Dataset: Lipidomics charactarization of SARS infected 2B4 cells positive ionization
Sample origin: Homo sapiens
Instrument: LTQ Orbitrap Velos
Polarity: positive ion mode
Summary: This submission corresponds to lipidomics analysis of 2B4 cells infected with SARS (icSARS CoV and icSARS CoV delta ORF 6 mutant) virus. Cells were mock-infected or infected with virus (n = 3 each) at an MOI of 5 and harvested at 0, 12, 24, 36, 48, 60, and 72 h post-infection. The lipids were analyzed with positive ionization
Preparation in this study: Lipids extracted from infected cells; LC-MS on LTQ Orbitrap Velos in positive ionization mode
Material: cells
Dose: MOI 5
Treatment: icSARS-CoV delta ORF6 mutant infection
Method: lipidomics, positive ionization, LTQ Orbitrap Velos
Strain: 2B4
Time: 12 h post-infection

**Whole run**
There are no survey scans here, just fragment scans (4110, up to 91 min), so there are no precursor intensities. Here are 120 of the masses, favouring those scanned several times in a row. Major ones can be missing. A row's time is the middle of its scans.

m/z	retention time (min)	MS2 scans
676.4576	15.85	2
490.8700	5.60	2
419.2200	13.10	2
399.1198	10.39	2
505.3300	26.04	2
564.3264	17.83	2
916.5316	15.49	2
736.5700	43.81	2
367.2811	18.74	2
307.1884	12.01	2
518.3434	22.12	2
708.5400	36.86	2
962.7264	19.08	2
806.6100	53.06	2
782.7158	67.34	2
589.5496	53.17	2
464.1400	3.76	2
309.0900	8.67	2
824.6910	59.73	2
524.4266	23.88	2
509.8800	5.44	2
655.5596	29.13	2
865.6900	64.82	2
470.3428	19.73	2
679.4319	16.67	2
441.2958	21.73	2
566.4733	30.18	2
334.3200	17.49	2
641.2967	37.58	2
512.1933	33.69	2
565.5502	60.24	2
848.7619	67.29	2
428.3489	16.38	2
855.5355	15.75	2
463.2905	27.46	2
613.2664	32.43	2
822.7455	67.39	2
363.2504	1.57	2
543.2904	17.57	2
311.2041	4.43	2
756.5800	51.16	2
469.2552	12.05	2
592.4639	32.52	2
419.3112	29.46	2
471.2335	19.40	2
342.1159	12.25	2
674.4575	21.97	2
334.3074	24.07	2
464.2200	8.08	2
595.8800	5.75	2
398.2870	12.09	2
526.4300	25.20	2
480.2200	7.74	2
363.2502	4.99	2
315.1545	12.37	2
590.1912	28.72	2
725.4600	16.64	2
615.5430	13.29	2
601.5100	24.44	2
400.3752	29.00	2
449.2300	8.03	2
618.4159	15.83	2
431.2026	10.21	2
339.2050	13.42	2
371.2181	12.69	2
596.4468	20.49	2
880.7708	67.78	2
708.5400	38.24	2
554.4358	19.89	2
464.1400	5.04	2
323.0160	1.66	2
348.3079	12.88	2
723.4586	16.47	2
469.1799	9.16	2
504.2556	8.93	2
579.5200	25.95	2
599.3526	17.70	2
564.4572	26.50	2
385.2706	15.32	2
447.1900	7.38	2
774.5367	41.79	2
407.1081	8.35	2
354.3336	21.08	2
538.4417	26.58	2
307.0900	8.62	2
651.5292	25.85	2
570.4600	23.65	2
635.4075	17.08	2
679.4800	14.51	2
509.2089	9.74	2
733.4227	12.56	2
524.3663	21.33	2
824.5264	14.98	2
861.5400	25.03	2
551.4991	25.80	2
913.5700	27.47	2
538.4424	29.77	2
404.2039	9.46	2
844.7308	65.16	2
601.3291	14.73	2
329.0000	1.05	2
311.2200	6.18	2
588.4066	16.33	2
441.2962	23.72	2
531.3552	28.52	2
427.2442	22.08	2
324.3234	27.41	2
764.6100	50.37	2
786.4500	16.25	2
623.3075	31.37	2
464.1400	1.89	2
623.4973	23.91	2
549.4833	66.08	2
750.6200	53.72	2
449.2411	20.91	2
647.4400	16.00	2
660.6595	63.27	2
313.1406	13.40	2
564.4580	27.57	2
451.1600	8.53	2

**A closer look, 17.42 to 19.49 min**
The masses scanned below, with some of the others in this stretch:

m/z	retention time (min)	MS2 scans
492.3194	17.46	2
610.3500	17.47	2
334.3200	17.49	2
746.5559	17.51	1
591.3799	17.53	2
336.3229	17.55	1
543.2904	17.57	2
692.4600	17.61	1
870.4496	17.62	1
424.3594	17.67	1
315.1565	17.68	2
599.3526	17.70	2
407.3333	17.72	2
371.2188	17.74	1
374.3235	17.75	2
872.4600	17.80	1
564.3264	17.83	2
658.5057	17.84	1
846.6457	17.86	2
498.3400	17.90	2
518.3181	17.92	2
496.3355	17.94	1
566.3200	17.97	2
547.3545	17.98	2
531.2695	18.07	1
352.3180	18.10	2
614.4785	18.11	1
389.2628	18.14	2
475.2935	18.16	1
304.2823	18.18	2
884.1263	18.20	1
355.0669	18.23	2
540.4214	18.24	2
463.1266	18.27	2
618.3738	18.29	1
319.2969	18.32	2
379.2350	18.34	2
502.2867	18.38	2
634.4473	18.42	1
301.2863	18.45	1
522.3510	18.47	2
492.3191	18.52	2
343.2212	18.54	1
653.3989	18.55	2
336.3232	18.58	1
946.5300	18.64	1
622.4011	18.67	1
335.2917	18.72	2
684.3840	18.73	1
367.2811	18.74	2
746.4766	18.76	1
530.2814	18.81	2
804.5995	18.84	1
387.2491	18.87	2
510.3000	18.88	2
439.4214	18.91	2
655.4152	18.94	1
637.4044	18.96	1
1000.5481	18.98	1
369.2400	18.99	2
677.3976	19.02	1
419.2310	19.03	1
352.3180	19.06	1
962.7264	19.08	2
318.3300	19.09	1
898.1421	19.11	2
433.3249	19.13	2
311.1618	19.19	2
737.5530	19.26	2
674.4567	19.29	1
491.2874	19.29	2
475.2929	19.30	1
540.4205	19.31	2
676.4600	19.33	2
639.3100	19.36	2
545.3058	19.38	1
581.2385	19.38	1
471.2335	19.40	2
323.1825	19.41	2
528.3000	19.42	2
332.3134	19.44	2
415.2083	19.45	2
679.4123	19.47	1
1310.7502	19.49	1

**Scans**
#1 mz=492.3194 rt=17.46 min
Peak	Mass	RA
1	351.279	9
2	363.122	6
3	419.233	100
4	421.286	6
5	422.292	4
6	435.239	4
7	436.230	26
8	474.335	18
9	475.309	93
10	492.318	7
Ion formula probably C28H47NO4P+. This scan alone may not settle the call. Some main peaks are unassigned, so the spectrum may be mixed.

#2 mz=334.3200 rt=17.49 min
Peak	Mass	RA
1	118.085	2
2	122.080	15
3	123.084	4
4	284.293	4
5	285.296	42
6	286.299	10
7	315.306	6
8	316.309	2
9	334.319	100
Small ions: 122.080 C4H12NO3+, 118.085 C5H12NO2+.

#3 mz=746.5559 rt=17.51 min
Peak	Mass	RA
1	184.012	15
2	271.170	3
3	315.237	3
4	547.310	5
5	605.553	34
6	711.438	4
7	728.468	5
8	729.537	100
Ion formula probably C37H80NO13+. This scan alone may not settle the call.

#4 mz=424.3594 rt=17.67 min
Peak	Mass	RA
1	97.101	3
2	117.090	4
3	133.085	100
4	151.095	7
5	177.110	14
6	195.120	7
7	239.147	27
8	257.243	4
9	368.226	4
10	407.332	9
Likely Laureth-5, CCCCCCCCCCCCOCCOCCOCCOCCOCCO or a close isomer (C22H46O6, [M+NH4]+). (p = 0.76). Likely class: Organooxygen compounds.
Annotated peaks:
- 117.090: C6H13O2+
- 151.095: C6H15O4+
- 239.147: C10H23O6+
- 407.332: C22H47O6+

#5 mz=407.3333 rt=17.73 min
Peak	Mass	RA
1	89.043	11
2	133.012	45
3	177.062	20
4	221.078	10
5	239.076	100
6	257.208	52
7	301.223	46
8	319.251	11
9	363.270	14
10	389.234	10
Appears at about the same time as scan 4, and together they fit one molecule, C22H46O6, as [M+NH4]+ there and [M+H]+ here. So this ion is probably C22H47O6+.

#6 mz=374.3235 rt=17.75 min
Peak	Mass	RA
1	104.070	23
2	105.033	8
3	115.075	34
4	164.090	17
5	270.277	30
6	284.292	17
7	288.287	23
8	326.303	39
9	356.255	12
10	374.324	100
Ion formula probably C21H44NO4+. (p = 0.78).
Annotated peaks:
- 104.070: C4H10NO2+
- 105.033: C7H5O+
- 115.075: C6H11O2+
- 164.090: C6H14NO4+
- 270.277: C17H36NO+
- 284.292: C18H38NO+
- 288.287: C17H38NO2+
- 326.303: C20H40NO2+
- 374.324: C21H44NO4+ precursor

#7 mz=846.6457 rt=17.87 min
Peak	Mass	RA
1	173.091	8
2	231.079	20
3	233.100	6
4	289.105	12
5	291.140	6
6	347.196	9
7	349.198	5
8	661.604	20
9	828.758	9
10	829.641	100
Ion formula probably C43H92NO14+. This scan alone may not settle the call.

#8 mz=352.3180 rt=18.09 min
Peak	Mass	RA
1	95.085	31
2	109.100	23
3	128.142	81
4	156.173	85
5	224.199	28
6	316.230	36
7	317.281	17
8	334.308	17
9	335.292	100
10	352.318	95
The ion is C22H42NO2+. (p = 0.95).
Annotated peaks:
- 95.085: C7H11+
- 109.100: C8H13+
- 128.142: C8H18N+
- 156.173: C10H22N+
- 224.199: C14H26NO+
- 317.281: C22H37O+
- 334.308: C22H40NO+
- 335.292: C22H39O2+
- 352.318: C22H42NO2+ precursor

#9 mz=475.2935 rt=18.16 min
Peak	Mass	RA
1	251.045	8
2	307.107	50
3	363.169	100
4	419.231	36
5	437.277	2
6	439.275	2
C28H44O4P+; most likely C28H43O4P as [M+H]+. No structure assigned. (p = 0.99). Likely class: Organic phosphoric acids and derivatives.
Chance of each structure for C28H43O4P [M+H]+:
- bis(2,4-ditert-butylphenyl) hydrogen phosphate, CC(C)(C)c1ccc(OP(=O)(O)Oc2ccc(C(C)(C)C)cc2C(C)(C)C)c(C(C)(C)C)c1: 0.36
- other: 0.64
Annotated peaks:
- 251.045: C12H12O4P+
- 307.107: C16H20O4P+
- 363.169: C20H28O4P+
- 419.231: C24H36O4P+

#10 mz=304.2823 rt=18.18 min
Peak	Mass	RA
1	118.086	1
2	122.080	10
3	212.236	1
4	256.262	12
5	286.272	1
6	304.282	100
[M+H]+ of C17H37NO3; a weak lead is N,N-bis(2-hydroxyethyl)tridecan-1-amine oxide, CCCCCCCCCCCCC[N+]([O-])(CCO)CCO or something close to it. (p = 0.52). Likely class: Organonitrogen compounds.
Chance of each structure for C17H37NO3 [M+H]+:
- N,N-bis(2-hydroxyethyl)tridecan-1-amine oxide, CCCCCCCCCCCCC[N+]([O-])(CCO)CCO: 0.39
- other: 0.61
Annotated peaks:
- 118.086: C5H12NO2+
- 122.080: C4H12NO3+
- 212.236: C14H30N+
- 256.262: C16H34NO+
- 286.272: C17H36NO2+
- 304.282: C17H38NO3+ precursor

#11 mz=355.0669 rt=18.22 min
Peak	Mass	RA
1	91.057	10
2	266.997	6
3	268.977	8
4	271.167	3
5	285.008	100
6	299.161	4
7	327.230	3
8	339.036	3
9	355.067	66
Likely siloxane background ion. (p = 0.95)

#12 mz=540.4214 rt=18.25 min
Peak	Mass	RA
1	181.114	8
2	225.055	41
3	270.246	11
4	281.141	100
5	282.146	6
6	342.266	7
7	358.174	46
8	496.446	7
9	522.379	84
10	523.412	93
Ion formula probably C31H58NO6+.

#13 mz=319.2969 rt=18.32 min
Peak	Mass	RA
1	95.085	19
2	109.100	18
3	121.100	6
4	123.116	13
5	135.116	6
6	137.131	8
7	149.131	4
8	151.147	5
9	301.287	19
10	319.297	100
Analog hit: FA 18:2 | [M+H-H2O]+ | delta +56.0626 | +C4H8. 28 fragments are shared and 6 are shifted. Ion formula C22H39O+. Most simply C4H8 more (longer chain), position undetermined.
Annotated peaks:
- 95.085: C7H11+
- 109.100: C8H13+
- 121.100: C9H13+
- 123.116: C9H15+
- 135.116: C10H15+
- 137.131: C10H17+
- 149.131: C11H17+
- 151.147: C11H19+
- 301.287: C22H37+
- 319.297: C22H39O+ precursor

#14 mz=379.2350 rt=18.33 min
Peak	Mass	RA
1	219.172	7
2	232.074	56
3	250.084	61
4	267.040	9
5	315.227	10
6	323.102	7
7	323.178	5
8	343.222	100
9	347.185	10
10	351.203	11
Ion formula probably C24H31N2O2+.

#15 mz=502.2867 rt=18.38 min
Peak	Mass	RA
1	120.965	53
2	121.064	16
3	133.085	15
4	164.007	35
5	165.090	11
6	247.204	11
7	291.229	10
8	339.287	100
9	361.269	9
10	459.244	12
C23H46NNaO7P+; most likely C23H46NO7P as [M+Na]+. No structure assigned. (p = 0.93). Likely class: Glycerophospholipids.
Annotated peaks:
- 121.064: C8H9O+
- 133.085: C6H13O3+
- 164.007: C2H8NNaO4P+
- 165.090: C10H13O2+
- 247.204: C17H27O+
- 291.229: C19H31O2+
- 339.287: C21H39O3+
- 361.269: C21H38NaO3+
- 459.244: C21H41NaO7P+

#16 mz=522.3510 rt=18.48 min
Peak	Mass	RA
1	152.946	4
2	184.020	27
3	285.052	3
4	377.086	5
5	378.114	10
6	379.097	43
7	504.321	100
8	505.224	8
The ion is C26H53NO7P+. This scan alone may not settle the call.

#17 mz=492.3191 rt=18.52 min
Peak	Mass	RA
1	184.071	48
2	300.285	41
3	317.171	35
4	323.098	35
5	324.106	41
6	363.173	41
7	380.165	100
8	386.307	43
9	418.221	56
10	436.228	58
Ion formula probably C28H47NO4P+. This ion alone may not settle the call.

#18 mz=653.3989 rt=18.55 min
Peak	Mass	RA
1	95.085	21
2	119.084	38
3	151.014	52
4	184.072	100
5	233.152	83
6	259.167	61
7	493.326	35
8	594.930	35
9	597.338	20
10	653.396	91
Precursor loses C4H8 to 597.338. Small ions: 119.084 C9H11+, 95.085 C7H11+. Formula candidates: C37H58NaO8+, score 0.08.

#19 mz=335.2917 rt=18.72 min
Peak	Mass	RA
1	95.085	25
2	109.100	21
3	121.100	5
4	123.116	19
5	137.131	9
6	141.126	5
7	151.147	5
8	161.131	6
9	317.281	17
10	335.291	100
C22H39O2+; most likely C22H38O2 as [M+H]+. No structure assigned. (p = 0.85). Likely class: Fatty Acyls.
Annotated peaks:
- 95.085: C7H11+
- 109.100: C8H13+
- 121.100: C9H13+
- 123.116: C9H15+
- 137.131: C10H17+
- 141.126: C9H17O+
- 151.147: C11H19+
- 161.131: C12H17+
- 317.281: C22H37O+
- 335.291: C22H39O2+ precursor

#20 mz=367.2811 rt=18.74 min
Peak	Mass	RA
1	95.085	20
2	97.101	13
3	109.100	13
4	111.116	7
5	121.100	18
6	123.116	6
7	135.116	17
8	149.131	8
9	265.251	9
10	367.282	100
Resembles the [M+H-H2O]+ spectrum of MG 18:1 (m/z 339.2894); the precursor differs by +CO. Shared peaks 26, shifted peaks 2. Ion formula C22H39O4+. The link is tentative.
Annotated peaks:
- 95.085: C7H11+
- 97.101: C7H13+
- 109.100: C8H13+
- 111.116: C8H15+
- 121.100: C9H13+
- 123.116: C9H15+
- 135.116: C10H15+
- 149.131: C11H17+
- 265.251: C18H33O+
- 367.282: C22H39O4+ precursor

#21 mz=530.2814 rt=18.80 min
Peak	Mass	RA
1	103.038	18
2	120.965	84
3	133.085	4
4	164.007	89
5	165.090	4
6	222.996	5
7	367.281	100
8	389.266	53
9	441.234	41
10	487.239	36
C24H46NNaO8P+; most likely C24H46NO8P as [M+Na]+. No structure assigned. (p = 0.96). Likely class: Glycerophospholipids.
Chance of each structure for C24H46NO8P [M+Na]+:
- CCCCCCCCC=CCCCCCCCC(=O)OCC(COP(=O)(O)OCCN)OC=O (in silico): 0.07
- CCCCCCCCC=CCCCCCCCC(=O)OC(COC=O)COP(=O)(O)OCCN (in silico): 0.05
- other: 0.88
Annotated peaks:
- 103.038: C4H7O3+
- 133.085: C6H13O3+
- 164.007: C2H8NNaO4P+
- 222.996: C4H9NaO7P+
- 367.281: C22H39O4+
- 441.234: C21H39NaO6P+
- 487.239: C22H41NaO8P+

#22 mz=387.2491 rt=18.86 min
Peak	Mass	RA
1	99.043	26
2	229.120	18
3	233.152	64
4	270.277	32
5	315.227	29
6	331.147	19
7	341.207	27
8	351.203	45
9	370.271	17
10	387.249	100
C24H35O4+; most likely C24H34O4 as [M+H]+. No structure assigned. (p = 0.71).
Annotated peaks:
- 99.043: C5H7O2+
- 229.120: C15H17O2+
- 233.152: C15H21O2+
- 341.207: C22H29O3+
- 387.249: C24H35O4+ precursor

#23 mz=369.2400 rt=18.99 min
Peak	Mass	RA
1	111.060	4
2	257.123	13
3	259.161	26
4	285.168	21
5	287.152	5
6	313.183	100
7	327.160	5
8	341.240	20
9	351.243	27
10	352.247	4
The ion is C24H33O3+. This scan alone may not settle the call. Some main peaks are unassigned, so the spectrum may be mixed.

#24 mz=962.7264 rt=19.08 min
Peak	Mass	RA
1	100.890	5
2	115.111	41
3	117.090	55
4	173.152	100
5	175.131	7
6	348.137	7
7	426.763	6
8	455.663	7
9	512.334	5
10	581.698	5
Ion formula probably C49H104NO16+. (p = 0.50).
Chance of each structure for C49H100O16 [M+NH4]+:
- CCCCOCC(C)OCC(C)OCC(C)OCC(C)OCC(C)OCC(C)OCC(C)OCC(C)OCC(C)OCC(C)OCC(C)OCC(C)OCC(C)OCC(C)OCC(C)O (in silico): 0.13
- other: 0.87
Annotated peaks:
- 115.111: C7H15O+
- 117.090: C6H13O2+
- 173.152: C10H21O2+
- 175.131: C9H19O3+
- 512.334: C31H46NO5+

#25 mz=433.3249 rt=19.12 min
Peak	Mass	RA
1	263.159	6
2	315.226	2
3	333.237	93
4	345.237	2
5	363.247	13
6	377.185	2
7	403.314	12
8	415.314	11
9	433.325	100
Precursor loses H2O to 415.314, CH2O to 403.314. Formula candidates: C22H45N2O6+, score 0.35; C25H46NaO4+, score 0.26.

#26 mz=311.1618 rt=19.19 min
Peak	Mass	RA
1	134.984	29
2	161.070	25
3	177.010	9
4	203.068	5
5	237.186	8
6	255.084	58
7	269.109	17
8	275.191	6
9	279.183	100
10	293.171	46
The ion is C20H23O3+. This scan alone may not settle the call. Some main peaks are unassigned, so the spectrum may be mixed.

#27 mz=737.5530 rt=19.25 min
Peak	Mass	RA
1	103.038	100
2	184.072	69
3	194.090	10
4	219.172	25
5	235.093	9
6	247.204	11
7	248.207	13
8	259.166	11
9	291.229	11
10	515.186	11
Small ions: 103.038 C4H7O3+.

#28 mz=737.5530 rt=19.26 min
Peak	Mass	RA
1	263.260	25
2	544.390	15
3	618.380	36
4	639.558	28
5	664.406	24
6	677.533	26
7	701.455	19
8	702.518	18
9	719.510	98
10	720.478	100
Precursor loses H2O + NH3 to 702.518, C2H4O2 to 677.533.

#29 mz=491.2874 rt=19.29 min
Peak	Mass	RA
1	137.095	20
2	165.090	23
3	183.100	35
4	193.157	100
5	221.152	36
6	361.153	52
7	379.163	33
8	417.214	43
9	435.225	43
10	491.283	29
Precursor loses C4H8 to 435.225. Formula candidates: C28H44O5P+, score 0.81. Top candidate: [M+H]+ of C28H43O5P. Assuming C28H44O5P+: peaks explained: 435.225 C24H36O5P+, 417.214 C24H34O4P+, 379.163 C20H28O5P+, 361.153 C20H26O4P+, 221.152 C14H21O2+, 193.157 C13H21O+, 165.090 C10H13O2+, 137.095 C9H13O+.

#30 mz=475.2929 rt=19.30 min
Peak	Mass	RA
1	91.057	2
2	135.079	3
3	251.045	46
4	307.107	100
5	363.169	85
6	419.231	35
C28H44O4P+; most likely C28H43O4P as [M+H]+. No structure assigned. (p = 0.99). Likely class: Organic phosphoric acids and derivatives.
Chance of each structure for C28H43O4P [M+H]+:
- bis(2,4-ditert-butylphenyl) hydrogen phosphate, CC(C)(C)c1ccc(OP(=O)(O)Oc2ccc(C(C)(C)C)cc2C(C)(C)C)c(C(C)(C)C)c1: 0.36
- other: 0.64
Annotated peaks:
- 251.045: C12H12O4P+
- 307.107: C16H20O4P+
- 363.169: C20H28O4P+
- 419.231: C24H36O4P+

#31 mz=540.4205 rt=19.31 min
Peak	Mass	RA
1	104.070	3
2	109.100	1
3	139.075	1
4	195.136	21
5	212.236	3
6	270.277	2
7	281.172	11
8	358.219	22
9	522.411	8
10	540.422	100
Ion formula probably C31H58NO6+. (p = 0.67).
Annotated peaks:
- 104.070: C4H10NO2+
- 109.100: C8H13+
- 139.075: C8H11O2+
- 195.136: C12H19O2+
- 212.236: C14H30N+
- 270.277: C17H36NO+
- 281.172: C16H25O4+
- 358.219: C18H32NO6+
- 522.411: C31H56NO5+
- 540.422: C31H58NO6+ precursor

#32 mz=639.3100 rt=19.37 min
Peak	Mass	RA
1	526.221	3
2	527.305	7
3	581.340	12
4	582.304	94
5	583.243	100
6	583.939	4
Unknown.

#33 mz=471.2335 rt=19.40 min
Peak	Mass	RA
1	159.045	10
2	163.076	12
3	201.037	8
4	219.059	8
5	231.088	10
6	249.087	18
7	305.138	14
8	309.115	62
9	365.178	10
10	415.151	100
The ion is C27H35O7+. This scan alone may not settle the call.

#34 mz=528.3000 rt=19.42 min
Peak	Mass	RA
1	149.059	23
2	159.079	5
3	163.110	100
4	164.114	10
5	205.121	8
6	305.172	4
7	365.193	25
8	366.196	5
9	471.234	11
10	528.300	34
Ion formula probably C31H43O7+. What was isolated is the M+1 isotope of that ion. (p = 0.64)

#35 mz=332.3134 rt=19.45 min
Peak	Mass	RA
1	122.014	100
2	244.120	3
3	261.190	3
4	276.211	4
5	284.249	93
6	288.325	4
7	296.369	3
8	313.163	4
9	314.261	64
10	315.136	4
The ion is C19H42NO3+. This scan alone may not settle the call.

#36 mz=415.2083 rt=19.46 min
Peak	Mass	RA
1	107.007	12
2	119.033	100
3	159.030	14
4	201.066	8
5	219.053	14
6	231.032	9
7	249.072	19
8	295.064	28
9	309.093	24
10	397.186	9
The ion is C24H31O6+. This scan alone may not settle the call.

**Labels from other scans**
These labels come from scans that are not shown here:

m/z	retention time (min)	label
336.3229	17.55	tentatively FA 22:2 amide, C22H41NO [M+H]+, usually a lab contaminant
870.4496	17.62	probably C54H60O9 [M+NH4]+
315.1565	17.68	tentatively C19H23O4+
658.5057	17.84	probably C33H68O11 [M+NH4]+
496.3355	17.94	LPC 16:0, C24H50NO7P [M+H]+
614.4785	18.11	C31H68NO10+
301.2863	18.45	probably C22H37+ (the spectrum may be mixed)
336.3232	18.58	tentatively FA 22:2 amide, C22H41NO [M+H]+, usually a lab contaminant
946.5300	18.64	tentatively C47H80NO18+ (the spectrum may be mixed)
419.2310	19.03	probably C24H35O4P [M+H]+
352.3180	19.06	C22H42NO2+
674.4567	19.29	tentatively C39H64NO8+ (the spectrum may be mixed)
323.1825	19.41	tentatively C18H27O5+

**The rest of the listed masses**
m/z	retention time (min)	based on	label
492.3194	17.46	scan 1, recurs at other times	tentatively C28H47NO4P+ (the spectrum may be mixed) (perhaps background, or a peak's tail)
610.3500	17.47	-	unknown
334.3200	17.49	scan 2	unknown
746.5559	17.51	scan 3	tentatively C37H80NO13+
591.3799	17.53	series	probably an ethoxylated polymer, in a series 44.026 Da apart in neutral mass
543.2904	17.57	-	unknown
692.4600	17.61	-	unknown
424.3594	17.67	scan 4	likely Laureth-5 or an isomer, C22H46O6 [M+NH4]+, usually a lab contaminant
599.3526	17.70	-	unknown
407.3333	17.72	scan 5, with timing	probably [M+H]+ of the molecule that gives 424.3594 (likely Laureth-5 or an isomer), usually a lab contaminant
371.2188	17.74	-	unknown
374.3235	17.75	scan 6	tentatively C21H44NO4+
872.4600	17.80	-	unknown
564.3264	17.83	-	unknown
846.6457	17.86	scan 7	tentatively C43H92NO14+
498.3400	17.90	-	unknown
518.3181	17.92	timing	probably [M+Na]+ of the molecule that gives 496.3355 (LPC 16:0)
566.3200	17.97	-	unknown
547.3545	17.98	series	probably an ethoxylated polymer, in a series 44.026 Da apart in neutral mass
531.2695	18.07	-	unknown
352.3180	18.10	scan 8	C22H42NO2+
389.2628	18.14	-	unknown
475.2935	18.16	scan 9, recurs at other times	probably C28H43O4P [M+H]+ (perhaps background, or a peak's tail)
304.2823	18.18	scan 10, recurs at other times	tentatively N,N-bis(2-hydroxyethyl)tridecan-1-amine oxide or an isomer, C17H37NO3 [M+H]+, usually a lab contaminant (perhaps background, or a peak's tail)
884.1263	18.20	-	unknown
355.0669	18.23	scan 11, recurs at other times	probably a siloxane background ion (perhaps background, or a peak's tail)
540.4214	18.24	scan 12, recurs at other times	tentatively C31H58NO6+ (perhaps background, or a peak's tail)
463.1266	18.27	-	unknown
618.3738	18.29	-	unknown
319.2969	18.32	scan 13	C22H39O+
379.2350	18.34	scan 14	tentatively C24H31N2O2+
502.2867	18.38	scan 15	probably C23H46NO7P [M+Na]+
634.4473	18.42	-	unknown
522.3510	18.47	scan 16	probably C26H53NO7P+
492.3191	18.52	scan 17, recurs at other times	tentatively C28H47NO4P+ (perhaps background, or a peak's tail)
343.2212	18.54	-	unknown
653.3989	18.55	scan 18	unknown
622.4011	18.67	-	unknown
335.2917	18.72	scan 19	probably C22H38O2 [M+H]+
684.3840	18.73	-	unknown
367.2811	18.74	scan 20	C22H39O4+
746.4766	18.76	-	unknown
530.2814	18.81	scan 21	probably C24H46NO8P [M+Na]+
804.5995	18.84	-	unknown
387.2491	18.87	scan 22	probably C24H34O4 [M+H]+
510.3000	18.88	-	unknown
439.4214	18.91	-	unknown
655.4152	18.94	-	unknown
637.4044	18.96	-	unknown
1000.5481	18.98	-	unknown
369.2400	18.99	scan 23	probably C24H33O3+ (the spectrum may be mixed)
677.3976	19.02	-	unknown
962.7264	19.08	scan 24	tentatively C49H104NO16+
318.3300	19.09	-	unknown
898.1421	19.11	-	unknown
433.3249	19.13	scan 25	unknown
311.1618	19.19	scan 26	probably C20H23O3+ (the spectrum may be mixed)
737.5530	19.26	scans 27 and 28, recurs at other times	unknown (perhaps background, or a peak's tail)
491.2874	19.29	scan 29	unknown
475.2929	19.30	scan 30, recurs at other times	probably C28H43O4P [M+H]+ (perhaps background, or a peak's tail)
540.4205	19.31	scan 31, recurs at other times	tentatively C31H58NO6+ (perhaps background, or a peak's tail)
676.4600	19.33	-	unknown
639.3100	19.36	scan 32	unknown
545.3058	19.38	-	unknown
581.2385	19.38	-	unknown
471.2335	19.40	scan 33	probably C27H35O7+
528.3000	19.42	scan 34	perhaps an isotope peak of C31H43O7+
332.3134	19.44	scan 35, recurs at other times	probably C19H42NO3+ (perhaps background, or a peak's tail)
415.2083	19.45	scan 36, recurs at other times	probably C24H31O6+ (perhaps background, or a peak's tail)
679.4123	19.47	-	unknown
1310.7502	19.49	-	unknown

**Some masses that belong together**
- At 17.67 min, 2 masses probably come from one molecule, likely Laureth-5 or an isomer (C22H46O6), usually a lab contaminant: 424.3594 [M+NH4]+ and 407.3333 [M+H]+.
- At 17.94 min, 2 masses probably come from one molecule, LPC 16:0 (C24H50NO7P): 496.3355 [M+H]+ and 518.3181 [M+Na]+.